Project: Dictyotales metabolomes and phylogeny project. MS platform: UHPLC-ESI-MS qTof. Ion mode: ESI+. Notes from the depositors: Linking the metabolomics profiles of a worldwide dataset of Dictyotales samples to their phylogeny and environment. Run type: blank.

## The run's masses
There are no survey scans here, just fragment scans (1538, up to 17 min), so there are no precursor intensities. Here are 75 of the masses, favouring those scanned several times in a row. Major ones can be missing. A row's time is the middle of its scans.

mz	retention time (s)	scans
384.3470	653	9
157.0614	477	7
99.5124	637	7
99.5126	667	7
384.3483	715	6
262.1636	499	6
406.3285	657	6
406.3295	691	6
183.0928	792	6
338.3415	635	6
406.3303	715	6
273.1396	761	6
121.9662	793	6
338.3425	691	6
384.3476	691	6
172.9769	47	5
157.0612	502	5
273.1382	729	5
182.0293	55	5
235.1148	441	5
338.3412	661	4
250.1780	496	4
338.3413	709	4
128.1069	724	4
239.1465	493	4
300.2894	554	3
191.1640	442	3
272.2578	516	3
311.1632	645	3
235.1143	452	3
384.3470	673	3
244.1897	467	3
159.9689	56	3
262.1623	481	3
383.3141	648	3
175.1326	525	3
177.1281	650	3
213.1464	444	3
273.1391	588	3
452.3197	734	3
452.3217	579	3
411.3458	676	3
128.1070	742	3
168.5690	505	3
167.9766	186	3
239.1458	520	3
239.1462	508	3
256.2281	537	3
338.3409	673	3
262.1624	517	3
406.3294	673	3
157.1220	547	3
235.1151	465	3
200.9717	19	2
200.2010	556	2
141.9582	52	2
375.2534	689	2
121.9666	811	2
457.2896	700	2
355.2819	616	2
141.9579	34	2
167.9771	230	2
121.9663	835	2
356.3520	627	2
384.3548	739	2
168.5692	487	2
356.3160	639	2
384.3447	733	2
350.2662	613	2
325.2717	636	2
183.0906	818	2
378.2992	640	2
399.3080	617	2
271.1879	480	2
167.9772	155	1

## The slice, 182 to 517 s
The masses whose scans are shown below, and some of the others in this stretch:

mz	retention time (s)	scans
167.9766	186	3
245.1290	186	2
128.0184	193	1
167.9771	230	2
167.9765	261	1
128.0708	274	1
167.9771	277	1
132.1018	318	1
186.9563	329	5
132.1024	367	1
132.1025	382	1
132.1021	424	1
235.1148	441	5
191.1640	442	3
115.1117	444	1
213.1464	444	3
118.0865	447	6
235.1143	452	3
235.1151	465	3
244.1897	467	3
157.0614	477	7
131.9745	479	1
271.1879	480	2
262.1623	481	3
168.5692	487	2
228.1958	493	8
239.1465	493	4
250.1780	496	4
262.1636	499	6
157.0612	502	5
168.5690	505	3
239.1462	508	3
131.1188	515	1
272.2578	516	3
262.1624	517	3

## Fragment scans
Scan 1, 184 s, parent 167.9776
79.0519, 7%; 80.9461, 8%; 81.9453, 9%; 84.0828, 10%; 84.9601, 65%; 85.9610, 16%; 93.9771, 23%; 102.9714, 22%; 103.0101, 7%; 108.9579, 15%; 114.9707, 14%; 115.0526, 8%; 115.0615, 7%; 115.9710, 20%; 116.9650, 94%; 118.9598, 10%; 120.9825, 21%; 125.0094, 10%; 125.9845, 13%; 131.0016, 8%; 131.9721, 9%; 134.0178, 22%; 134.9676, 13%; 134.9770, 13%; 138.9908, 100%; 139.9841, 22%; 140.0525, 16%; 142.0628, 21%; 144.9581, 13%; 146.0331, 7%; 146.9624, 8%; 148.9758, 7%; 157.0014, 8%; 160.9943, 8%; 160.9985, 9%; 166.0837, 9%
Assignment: Likely inorganic or metal-containing ion.

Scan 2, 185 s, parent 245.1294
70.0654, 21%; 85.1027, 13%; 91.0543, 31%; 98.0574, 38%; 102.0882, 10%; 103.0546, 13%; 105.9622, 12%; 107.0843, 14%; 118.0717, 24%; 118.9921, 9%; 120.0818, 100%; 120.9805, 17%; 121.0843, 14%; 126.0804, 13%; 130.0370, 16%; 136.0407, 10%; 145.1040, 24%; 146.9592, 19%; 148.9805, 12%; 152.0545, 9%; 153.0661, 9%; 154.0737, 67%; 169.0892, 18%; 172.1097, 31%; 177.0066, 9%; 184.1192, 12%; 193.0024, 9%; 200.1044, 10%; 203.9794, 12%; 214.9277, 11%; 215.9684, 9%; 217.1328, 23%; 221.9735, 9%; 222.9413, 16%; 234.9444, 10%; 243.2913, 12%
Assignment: Not annotated.

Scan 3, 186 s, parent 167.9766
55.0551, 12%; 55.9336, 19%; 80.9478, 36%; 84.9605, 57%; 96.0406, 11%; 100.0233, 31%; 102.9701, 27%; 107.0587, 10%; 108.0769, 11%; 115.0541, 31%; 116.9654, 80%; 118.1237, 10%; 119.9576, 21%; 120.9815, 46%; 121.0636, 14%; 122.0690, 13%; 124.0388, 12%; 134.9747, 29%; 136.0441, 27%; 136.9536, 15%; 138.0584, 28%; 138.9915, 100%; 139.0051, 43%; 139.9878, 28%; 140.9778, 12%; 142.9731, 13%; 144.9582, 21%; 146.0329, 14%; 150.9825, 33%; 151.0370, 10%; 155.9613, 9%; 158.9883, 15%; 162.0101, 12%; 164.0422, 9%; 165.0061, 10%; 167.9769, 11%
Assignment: No confident match or formula.

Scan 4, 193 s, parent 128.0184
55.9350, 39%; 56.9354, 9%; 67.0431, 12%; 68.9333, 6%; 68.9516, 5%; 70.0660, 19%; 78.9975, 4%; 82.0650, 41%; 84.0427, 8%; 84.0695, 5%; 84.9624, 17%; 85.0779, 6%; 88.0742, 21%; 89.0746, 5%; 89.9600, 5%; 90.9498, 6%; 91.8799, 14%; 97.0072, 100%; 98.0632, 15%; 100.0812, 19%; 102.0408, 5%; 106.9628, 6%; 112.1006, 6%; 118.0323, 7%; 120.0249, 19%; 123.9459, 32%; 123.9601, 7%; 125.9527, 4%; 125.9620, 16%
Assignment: Not annotated.

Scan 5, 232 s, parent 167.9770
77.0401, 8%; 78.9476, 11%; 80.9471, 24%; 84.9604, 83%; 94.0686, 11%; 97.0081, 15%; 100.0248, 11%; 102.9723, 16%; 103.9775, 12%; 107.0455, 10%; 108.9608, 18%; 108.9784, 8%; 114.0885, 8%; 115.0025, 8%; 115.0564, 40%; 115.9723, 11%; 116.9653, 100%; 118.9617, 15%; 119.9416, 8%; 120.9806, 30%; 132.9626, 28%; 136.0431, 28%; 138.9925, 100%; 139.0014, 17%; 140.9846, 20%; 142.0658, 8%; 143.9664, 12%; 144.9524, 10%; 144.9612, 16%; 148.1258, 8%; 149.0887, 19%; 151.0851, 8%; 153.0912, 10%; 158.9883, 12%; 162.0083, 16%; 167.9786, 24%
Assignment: Not annotated.

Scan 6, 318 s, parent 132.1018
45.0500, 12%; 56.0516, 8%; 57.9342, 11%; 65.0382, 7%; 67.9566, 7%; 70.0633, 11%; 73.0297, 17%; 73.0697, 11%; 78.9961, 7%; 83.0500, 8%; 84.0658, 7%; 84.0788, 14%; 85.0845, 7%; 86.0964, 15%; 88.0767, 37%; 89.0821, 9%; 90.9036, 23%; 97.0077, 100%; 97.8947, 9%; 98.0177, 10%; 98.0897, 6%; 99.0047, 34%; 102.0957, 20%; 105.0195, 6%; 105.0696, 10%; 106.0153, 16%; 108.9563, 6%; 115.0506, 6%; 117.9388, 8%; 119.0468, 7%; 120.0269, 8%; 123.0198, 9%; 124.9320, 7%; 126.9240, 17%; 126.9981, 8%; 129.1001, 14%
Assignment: Ion C6H14NO2+, likely [M+H]+ of C6H13NO2; structure open. Some main peaks are unassigned, so the spectrum may be mixed.

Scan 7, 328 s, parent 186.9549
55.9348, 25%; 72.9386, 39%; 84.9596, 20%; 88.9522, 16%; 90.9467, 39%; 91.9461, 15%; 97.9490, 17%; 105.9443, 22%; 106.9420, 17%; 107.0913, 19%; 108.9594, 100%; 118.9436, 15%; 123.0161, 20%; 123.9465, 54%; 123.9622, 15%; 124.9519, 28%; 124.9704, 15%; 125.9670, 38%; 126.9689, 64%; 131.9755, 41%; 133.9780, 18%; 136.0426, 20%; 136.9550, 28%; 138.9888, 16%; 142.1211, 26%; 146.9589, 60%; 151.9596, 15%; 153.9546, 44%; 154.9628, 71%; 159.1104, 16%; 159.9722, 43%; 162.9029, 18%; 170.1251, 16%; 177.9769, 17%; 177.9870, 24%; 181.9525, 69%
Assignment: Likely inorganic or metal-containing ion.

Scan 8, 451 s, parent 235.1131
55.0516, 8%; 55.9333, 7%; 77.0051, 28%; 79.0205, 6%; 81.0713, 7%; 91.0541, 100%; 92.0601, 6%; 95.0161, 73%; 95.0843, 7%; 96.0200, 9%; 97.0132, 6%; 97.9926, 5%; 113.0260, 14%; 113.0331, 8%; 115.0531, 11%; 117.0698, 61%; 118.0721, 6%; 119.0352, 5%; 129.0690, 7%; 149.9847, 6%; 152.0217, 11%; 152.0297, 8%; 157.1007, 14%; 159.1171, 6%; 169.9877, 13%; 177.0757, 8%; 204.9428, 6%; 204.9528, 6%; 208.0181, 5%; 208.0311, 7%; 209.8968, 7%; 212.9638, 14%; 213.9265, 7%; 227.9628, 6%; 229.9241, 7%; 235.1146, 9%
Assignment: No confident match or formula.

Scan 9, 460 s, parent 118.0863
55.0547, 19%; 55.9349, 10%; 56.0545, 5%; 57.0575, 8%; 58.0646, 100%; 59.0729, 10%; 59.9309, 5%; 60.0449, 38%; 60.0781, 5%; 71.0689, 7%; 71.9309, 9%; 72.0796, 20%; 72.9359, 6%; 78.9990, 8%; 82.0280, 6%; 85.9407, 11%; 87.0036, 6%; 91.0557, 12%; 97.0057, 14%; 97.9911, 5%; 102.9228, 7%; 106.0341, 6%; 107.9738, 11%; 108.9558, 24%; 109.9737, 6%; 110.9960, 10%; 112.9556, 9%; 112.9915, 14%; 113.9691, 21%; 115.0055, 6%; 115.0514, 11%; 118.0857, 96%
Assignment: Ion formula C5H12NO2+; adduct and structure open. Class: Carboxylic acids and derivatives.
Peaks: 118.0857: C5H12NO2+ (precursor) | 60.0449: C2H6NO+ (C3H6O lost) | 58.0646: C3H8N+ (C2H4O2 lost) | 55.0547: C4H7+ (CH5NO2 lost)

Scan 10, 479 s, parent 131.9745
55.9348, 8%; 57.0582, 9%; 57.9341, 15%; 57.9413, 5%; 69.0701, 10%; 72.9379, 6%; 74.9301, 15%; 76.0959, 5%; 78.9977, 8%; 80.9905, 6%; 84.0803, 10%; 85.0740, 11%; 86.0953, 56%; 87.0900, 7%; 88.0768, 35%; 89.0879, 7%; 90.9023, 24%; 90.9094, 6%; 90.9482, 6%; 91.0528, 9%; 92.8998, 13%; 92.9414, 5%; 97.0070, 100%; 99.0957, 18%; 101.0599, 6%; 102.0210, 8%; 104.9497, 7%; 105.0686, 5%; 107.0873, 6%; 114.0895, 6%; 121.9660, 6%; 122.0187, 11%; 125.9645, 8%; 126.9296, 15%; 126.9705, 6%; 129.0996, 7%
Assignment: No confident match or formula.

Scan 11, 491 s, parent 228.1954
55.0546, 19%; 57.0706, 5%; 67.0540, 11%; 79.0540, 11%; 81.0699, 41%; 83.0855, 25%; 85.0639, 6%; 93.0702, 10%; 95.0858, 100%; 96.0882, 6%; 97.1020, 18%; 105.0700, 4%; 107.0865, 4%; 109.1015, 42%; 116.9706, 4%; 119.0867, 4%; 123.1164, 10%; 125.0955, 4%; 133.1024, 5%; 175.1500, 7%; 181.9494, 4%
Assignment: Ion formula C13H26NO2+; adduct and structure open.
Peaks: 125.0955: C8H13O+ | 123.1164: C9H15+ | 109.1015: C8H13+ | 105.0700: C8H9+ | 97.1020: C7H13+ | 95.0858: C7H11+ | 93.0702: C7H9+ | 85.0639: C5H9O+ | 83.0855: C6H11+ | 81.0699: C6H9+ | 79.0540: C6H7+ | 67.0540: C5H7+ | 57.0706: C4H9+ | 55.0546: C4H7+

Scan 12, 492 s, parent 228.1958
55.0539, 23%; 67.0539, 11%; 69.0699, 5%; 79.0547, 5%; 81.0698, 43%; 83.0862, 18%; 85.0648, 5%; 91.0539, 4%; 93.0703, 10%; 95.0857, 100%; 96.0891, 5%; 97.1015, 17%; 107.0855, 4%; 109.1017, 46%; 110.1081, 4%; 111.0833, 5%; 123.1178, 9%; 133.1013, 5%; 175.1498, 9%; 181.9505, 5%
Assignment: Ion formula C13H26NO2+; adduct and structure open.
Peaks: 133.1013: C10H13+ | 123.1178: C9H15+ | 109.1017: C8H13+ | 107.0855: C8H11+ | 97.1015: C7H13+ | 95.0857: C7H11+ | 93.0703: C7H9+ | 91.0539: C7H7+ | 85.0648: C5H9O+ | 83.0862: C6H11+ | 81.0698: C6H9+ | 79.0547: C6H7+ | 69.0699: C5H9+ | 67.0539: C5H7+ | 55.0539: C4H7+

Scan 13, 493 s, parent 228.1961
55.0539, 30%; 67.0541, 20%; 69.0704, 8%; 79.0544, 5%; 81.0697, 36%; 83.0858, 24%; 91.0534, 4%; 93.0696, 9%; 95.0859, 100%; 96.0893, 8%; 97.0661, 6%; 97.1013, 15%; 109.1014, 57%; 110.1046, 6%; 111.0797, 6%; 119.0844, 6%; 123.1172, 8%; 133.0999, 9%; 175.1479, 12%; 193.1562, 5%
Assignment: Ion formula C13H26NO2+; adduct and structure open.
Peaks: 175.1479: C13H19+ (2 H2O + NH3 lost) | 123.1172: C9H15+ | 111.0797: C7H11O+ | 109.1014: C8H13+ | 97.1013: C7H13+ | 95.0859: C7H11+ | 93.0696: C7H9+ | 91.0534: C7H7+ | 83.0858: C6H11+ | 81.0697: C6H9+ | 79.0544: C6H7+ | 69.0704: C5H9+ | 67.0541: C5H7+ | 55.0539: C4H7+

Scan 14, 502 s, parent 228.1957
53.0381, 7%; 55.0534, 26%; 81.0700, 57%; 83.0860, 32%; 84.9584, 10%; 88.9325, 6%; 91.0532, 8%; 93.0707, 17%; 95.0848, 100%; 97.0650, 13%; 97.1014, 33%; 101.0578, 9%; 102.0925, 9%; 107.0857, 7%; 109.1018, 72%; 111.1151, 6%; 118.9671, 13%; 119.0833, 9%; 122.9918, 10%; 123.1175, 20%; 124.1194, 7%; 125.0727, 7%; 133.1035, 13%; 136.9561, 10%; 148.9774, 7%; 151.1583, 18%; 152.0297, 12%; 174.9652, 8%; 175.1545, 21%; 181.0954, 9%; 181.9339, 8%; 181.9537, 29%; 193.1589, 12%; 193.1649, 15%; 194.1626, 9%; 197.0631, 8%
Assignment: Ion formula C13H26NO2+; adduct and structure open.
Peaks: 193.1589: C13H21O+ (H2O + NH3 lost) | 123.1175: C9H15+ | 109.1018: C8H13+ | 107.0857: C8H11+ | 97.1014: C7H13+ | 97.0650: C6H9O+ | 95.0848: C7H11+ | 93.0707: C7H9+ | 91.0532: C7H7+ | 83.0860: C6H11+ | 81.0700: C6H9+ | 55.0534: C4H7+ | 53.0381: C4H5+

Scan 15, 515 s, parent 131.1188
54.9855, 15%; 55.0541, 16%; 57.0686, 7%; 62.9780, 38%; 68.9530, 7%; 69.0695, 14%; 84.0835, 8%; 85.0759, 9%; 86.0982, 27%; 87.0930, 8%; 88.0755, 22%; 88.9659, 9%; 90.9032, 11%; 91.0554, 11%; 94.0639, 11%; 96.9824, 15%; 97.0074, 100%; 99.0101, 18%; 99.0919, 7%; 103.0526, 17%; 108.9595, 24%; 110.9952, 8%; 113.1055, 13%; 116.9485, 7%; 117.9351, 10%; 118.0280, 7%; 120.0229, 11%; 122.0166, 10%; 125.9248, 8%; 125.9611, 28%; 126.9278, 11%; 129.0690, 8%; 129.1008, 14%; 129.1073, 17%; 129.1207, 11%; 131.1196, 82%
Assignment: Precursor loses CH3NO to 86.0982.

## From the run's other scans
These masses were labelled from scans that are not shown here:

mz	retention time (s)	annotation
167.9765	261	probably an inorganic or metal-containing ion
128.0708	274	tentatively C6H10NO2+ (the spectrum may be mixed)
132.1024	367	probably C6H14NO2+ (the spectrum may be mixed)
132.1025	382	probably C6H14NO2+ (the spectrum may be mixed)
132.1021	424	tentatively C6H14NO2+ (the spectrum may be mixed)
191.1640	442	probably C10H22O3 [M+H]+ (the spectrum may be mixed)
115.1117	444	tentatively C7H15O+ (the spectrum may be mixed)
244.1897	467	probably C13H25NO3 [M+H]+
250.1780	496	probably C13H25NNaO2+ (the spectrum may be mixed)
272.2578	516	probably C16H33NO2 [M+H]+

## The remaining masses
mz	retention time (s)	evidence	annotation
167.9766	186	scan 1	probably an inorganic or metal-containing ion
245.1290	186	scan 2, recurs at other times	unassigned (perhaps background, or a peak's tail)
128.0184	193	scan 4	unassigned
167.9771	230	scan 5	unassigned
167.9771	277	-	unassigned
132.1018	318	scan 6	probably C6H13NO2 [M+H]+ (the spectrum may be mixed)
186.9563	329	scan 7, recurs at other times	probably an inorganic or metal-containing ion (perhaps background, or a peak's tail)
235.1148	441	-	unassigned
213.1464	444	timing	probably [M+Na]+ of the molecule that gives 191.1640 (C10H22O3)
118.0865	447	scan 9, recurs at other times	C5H12NO2+ (perhaps background, or a peak's tail)
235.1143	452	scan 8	unassigned
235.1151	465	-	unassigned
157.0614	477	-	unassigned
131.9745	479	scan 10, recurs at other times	unassigned (perhaps background, or a peak's tail)
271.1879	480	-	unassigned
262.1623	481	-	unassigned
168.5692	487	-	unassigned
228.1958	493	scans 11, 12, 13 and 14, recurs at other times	C13H26NO2+ (perhaps background, or a peak's tail)
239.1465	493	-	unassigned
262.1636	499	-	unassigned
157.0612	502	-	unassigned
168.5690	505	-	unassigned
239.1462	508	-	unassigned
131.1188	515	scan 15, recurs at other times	unassigned (perhaps background, or a peak's tail)
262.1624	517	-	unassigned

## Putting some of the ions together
- At 442 s, 2 masses probably come from one molecule, C10H22O3: 191.1640 [M+H]+ and 213.1464 [M+Na]+.